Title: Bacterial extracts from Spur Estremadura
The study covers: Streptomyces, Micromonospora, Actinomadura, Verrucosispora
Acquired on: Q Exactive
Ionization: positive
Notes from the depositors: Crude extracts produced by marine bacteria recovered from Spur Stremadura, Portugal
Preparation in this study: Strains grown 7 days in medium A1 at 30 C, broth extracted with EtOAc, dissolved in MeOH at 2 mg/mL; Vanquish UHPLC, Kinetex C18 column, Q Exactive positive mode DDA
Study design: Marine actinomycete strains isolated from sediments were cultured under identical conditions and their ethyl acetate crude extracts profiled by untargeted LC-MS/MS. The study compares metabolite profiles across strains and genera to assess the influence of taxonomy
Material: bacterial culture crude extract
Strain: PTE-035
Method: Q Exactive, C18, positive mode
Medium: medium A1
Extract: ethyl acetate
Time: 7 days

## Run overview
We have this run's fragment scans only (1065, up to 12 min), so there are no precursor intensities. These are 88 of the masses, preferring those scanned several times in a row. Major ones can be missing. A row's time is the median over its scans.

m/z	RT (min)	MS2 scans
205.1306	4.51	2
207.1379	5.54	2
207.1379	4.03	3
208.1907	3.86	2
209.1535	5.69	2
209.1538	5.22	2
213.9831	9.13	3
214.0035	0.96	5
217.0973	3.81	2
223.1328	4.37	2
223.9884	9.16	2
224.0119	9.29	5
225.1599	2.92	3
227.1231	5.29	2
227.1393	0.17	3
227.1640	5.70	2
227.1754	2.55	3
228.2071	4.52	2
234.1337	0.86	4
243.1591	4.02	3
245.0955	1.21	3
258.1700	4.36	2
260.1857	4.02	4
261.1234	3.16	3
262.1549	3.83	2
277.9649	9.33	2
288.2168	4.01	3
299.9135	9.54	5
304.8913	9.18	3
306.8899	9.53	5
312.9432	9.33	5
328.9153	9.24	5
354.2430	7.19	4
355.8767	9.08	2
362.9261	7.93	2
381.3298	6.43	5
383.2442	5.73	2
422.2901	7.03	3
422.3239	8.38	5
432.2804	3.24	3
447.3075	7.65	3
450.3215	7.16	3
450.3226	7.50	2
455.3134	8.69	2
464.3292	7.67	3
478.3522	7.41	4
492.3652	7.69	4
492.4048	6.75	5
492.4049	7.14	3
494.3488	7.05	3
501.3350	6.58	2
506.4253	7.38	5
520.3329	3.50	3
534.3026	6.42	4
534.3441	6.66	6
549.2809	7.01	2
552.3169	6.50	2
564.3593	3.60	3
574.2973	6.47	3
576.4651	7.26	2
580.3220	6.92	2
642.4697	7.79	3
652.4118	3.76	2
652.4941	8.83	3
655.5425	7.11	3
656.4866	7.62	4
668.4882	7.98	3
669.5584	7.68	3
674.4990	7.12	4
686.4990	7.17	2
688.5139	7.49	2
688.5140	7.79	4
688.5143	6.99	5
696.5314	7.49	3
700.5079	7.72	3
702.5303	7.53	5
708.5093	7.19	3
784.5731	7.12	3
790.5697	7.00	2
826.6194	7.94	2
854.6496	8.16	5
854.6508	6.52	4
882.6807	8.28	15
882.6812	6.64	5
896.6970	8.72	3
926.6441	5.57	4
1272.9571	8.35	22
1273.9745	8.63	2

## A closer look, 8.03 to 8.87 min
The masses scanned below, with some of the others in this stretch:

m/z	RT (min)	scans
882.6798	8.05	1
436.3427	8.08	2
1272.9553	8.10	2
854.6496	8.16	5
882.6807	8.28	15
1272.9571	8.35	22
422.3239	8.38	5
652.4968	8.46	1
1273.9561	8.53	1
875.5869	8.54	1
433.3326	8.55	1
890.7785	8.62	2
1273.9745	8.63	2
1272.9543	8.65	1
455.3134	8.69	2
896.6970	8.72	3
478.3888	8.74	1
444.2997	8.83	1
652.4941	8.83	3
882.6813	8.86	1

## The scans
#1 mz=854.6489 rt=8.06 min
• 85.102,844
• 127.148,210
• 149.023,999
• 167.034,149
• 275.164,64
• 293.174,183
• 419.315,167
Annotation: Tentatively Diisononyl phthalate, CC(C)CCCCCCOC(=O)c1ccccc1C(=O)OCCCCCCC(C)C or a related isomer (C26H42O4, [2M+NH4]+). Class: Benzene and substituted derivatives. Another ion of the same compound would help confirm this.
Peaks:
  85.102 C6H13+
  127.148 C9H19+
  149.023 C8H5O3+
  167.034 C8H7O4+
  275.164 C17H23O3+
  293.174 C17H25O4+
  419.315 C26H43O4+

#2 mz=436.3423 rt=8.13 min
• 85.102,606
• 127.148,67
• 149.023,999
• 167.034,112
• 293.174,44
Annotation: Elutes with scan 1, and together they fit one molecule, C26H42O4, as [2M+NH4]+ there and [M+NH4]+ here. [M+NH4]+ of C26H42O4; probably Diisononyl phthalate, CC(C)CCCCCCOC(=O)c1ccccc1C(=O)OCCCCCCC(C)C or a near isomer. Class: Benzene and substituted derivatives.
Peaks:
  85.102 C6H13+
  127.148 C9H19+
  149.023 C8H5O3+
  167.034 C8H7O4+
  293.174 C17H25O4+

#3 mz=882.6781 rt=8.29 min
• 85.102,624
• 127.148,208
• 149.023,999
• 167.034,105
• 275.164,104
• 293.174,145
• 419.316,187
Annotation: Ion formula probably C54H92NO8+. Another ion of the same compound would help confirm this.
Peaks:
  85.102 C6H13+
  127.148 C9H19+
  149.023 C8H5O3+
  167.034 C8H7O4+
  275.164 C17H23O3+
  293.174 C17H25O4+
  419.316 C26H43O4+

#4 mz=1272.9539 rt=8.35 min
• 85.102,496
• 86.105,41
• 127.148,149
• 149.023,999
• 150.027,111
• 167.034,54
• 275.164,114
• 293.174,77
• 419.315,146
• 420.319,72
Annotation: Low-mass fragments fit 127.148 C9H19+, 85.102 C6H13+.

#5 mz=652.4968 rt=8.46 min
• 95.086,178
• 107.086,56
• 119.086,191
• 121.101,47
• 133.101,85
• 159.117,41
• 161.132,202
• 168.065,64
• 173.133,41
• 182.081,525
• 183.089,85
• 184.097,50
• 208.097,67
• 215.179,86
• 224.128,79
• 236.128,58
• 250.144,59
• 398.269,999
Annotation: C41H66NO5+; most likely C41H65NO5 as [M+H]+. No structure assigned.
Peaks:
  95.086 C7H11+
  107.086 C8H11+
  119.086 C9H11+
  121.101 C9H13+
  133.101 C10H13+
  159.117 C12H15+
  161.132 C12H17+
  168.065 C8H10NO3+
  173.133 C13H17+
  182.081 C9H12NO3+
  184.097 C9H14NO3+
  208.097 C11H14NO3+
  215.179 C16H23+
  224.128 C12H18NO3+
  236.128 C13H18NO3+
  250.144 C14H20NO3+
  398.269 C25H36NO3+

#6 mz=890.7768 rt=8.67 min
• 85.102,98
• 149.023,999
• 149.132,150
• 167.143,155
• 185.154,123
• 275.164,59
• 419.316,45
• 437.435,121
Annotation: Low-mass fragments fit 149.132 C11H17+, 85.102 C6H13+.

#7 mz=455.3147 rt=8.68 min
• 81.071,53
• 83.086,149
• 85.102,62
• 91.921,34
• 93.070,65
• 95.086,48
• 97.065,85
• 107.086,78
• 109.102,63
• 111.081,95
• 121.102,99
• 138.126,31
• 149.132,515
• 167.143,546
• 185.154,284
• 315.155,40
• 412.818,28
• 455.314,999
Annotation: Candidate ion formulas, none certain: C29H43O4+, score 0.61; C22H48O7P+, score 0.23. Under C29H43O4+: peaks explained: 185.154 C11H21O2+, 167.143 C11H19O+, 149.132 C11H17+, 121.102 C9H13+, 111.081 C7H11O+, 109.102 C8H13+, 107.086 C8H11+, 97.065 C6H9O+, 95.086 C7H11+, 93.070 C7H9+, 85.102 C6H13+, 83.086 C6H11+, 81.071 C6H9+.

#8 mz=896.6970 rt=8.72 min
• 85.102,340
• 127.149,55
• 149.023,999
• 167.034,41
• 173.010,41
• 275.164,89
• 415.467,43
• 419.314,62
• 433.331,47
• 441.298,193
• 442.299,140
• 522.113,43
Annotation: Low-mass fragments fit 127.149 C9H19+, 85.102 C6H13+.

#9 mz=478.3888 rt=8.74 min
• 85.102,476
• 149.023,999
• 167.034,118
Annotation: C29H52NO4+; most likely C29H48O4 as [M+NH4]+. No structure assigned. Class: Benzene and substituted derivatives.
Peaks:
  85.102 C6H13+
  149.023 C8H5O3+
  167.034 C8H7O4+

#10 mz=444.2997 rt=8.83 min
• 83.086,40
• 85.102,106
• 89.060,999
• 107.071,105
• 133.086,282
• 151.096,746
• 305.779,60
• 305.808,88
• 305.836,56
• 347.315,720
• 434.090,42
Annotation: Tentatively 2-[2-(2-tetradecoxyethoxy)ethoxy]ethyl hydrogen sulfate, CCCCCCCCCCCCCCOCCOCCOCCOS(=O)(=O)O or a related isomer (C20H42O7S, [M+NH4]+). Class: Organic sulfuric acids and derivatives.
Ranked candidates for C20H42O7S [M+NH4]+:
  41% 2-[2-(2-tetradecoxyethoxy)ethoxy]ethyl hydrogen sulfate, CCCCCCCCCCCCCCOCCOCCOCCOS(=O)(=O)O
  59% none of these
Peaks:
  83.086 C6H11+
  85.102 C6H13+
  89.060 C4H9O2+
  107.071 C4H11O3+
  133.086 C6H13O3+
  151.096 C6H15O4+
  347.315 C20H43O4+ (loss of H3NO3S)

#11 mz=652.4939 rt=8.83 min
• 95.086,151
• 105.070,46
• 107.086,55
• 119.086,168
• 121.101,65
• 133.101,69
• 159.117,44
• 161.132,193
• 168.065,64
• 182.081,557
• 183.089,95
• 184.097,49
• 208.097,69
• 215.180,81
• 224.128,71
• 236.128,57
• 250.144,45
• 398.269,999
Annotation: C41H66NO5+; most likely C41H65NO5 as [M+H]+. No structure assigned.
Peaks:
  95.086 C7H11+
  105.070 C8H9+
  107.086 C8H11+
  119.086 C9H11+
  121.101 C9H13+
  133.101 C10H13+
  159.117 C12H15+
  161.132 C12H17+
  168.065 C8H10NO3+
  182.081 C9H12NO3+
  184.097 C9H14NO3+
  208.097 C11H14NO3+
  215.180 C16H23+
  224.128 C12H18NO3+
  236.128 C13H18NO3+
  250.144 C14H20NO3+
  398.269 C25H36NO3+

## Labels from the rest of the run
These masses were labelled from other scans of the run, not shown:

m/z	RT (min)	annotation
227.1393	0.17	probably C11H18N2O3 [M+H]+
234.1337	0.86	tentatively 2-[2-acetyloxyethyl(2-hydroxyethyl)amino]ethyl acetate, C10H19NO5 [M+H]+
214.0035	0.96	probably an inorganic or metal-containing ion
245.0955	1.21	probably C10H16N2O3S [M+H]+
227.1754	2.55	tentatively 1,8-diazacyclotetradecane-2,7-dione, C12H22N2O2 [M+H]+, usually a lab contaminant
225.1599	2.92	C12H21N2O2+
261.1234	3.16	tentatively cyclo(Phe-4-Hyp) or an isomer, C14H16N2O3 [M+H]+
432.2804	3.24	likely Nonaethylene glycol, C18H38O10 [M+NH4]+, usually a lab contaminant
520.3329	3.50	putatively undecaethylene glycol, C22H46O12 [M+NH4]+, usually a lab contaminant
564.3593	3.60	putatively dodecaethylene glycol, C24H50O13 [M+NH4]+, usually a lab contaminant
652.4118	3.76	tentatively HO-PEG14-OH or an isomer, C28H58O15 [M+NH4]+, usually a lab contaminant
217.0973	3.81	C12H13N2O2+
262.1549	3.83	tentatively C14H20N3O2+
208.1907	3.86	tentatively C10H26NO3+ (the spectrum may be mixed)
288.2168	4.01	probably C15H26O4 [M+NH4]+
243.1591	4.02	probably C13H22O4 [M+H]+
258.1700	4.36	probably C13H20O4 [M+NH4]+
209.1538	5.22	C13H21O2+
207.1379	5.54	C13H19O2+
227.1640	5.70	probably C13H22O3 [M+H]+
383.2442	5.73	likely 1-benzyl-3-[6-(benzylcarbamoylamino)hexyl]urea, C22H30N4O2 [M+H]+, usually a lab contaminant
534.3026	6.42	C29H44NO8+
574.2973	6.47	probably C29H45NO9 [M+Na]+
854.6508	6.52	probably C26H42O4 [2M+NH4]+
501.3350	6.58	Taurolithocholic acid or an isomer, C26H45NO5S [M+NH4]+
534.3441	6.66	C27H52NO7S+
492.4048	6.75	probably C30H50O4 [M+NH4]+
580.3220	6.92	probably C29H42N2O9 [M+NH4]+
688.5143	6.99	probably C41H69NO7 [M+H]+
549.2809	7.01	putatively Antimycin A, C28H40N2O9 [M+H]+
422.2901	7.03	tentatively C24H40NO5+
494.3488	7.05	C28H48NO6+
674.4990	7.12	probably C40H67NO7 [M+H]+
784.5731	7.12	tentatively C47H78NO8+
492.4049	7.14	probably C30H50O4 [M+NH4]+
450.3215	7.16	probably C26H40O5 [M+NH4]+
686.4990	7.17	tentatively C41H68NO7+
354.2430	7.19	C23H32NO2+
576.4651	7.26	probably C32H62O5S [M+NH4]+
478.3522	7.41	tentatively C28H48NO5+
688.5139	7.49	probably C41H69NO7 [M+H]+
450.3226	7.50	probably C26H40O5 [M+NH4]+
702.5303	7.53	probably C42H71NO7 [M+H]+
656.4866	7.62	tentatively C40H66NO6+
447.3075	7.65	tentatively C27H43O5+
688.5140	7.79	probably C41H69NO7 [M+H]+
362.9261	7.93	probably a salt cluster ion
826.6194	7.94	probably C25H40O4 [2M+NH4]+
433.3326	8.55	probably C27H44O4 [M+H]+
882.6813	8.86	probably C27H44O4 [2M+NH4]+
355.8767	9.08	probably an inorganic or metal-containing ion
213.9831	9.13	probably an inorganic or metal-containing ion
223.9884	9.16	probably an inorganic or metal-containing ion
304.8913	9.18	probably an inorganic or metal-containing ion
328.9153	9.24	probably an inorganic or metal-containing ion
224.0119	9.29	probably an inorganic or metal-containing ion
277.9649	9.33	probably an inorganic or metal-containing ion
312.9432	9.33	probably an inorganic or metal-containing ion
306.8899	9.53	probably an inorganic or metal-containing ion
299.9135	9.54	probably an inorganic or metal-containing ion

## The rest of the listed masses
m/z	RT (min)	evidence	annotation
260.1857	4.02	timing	probably [M+NH4]+ of the molecule that gives 243.1591 (C13H22O4)
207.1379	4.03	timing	probably [M+H-2H2O]+ of the molecule that gives 243.1591 (C13H22O4)
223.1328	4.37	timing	probably [M+H-H2O]+ of the molecule that gives 258.1700 (C13H20O4)
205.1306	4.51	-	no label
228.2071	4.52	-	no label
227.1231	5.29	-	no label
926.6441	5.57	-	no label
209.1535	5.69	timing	probably [M+H-H2O]+ of the molecule that gives 227.1640 (C13H22O3)
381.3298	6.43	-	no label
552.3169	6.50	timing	probably [M+H]+ of the molecule that gives 574.2973 (C29H45NO9)
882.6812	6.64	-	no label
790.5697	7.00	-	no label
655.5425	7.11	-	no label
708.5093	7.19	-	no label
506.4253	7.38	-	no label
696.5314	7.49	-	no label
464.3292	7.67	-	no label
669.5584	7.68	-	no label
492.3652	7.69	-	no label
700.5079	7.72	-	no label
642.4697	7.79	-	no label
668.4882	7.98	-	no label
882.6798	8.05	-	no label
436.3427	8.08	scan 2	likely Diisononyl phthalate or an isomer, C26H42O4 [M+NH4]+, usually a lab contaminant
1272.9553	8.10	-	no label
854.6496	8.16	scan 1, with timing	probably [2M+NH4]+ of the molecule that gives 436.3427 (likely Diisononyl phthalate or an isomer), usually a lab contaminant
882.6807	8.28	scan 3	tentatively C54H92NO8+
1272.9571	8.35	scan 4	no label
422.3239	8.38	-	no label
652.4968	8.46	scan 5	probably C41H65NO5 [M+H]+
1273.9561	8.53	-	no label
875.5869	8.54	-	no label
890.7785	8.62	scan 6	no label
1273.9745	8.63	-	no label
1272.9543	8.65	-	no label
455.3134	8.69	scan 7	no label
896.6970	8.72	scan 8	no label
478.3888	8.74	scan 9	probably C29H48O4 [M+NH4]+
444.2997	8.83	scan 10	tentatively 2-[2-(2-tetradecoxyethoxy)ethoxy]ethyl hydrogen sulfate or an isomer, C20H42O7S [M+NH4]+, usually a lab contaminant
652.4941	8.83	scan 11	probably C41H65NO5 [M+H]+

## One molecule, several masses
- At 4.02 min, 3 masses probably come from one molecule, C13H22O4: 243.1591 [M+H]+, 260.1857 [M+NH4]+ and 207.1379 [M+H-2H2O]+.
- At 4.36 min, 2 masses probably come from one molecule, C13H20O4: 258.1700 [M+NH4]+ and 223.1328 [M+H-H2O]+.
- At 5.70 min, 2 masses probably come from one molecule, C13H22O3: 227.1640 [M+H]+ and 209.1535 [M+H-H2O]+.
- At 6.47 min, 2 masses probably come from one molecule, C29H45NO9: 574.2973 [M+Na]+ and 552.3169 [M+H]+.
- At 8.08 min, 2 masses probably come from one molecule, likely Diisononyl phthalate or an isomer (C26H42O4), usually a lab contaminant: 436.3427 [M+NH4]+ and 854.6496 [2M+NH4]+.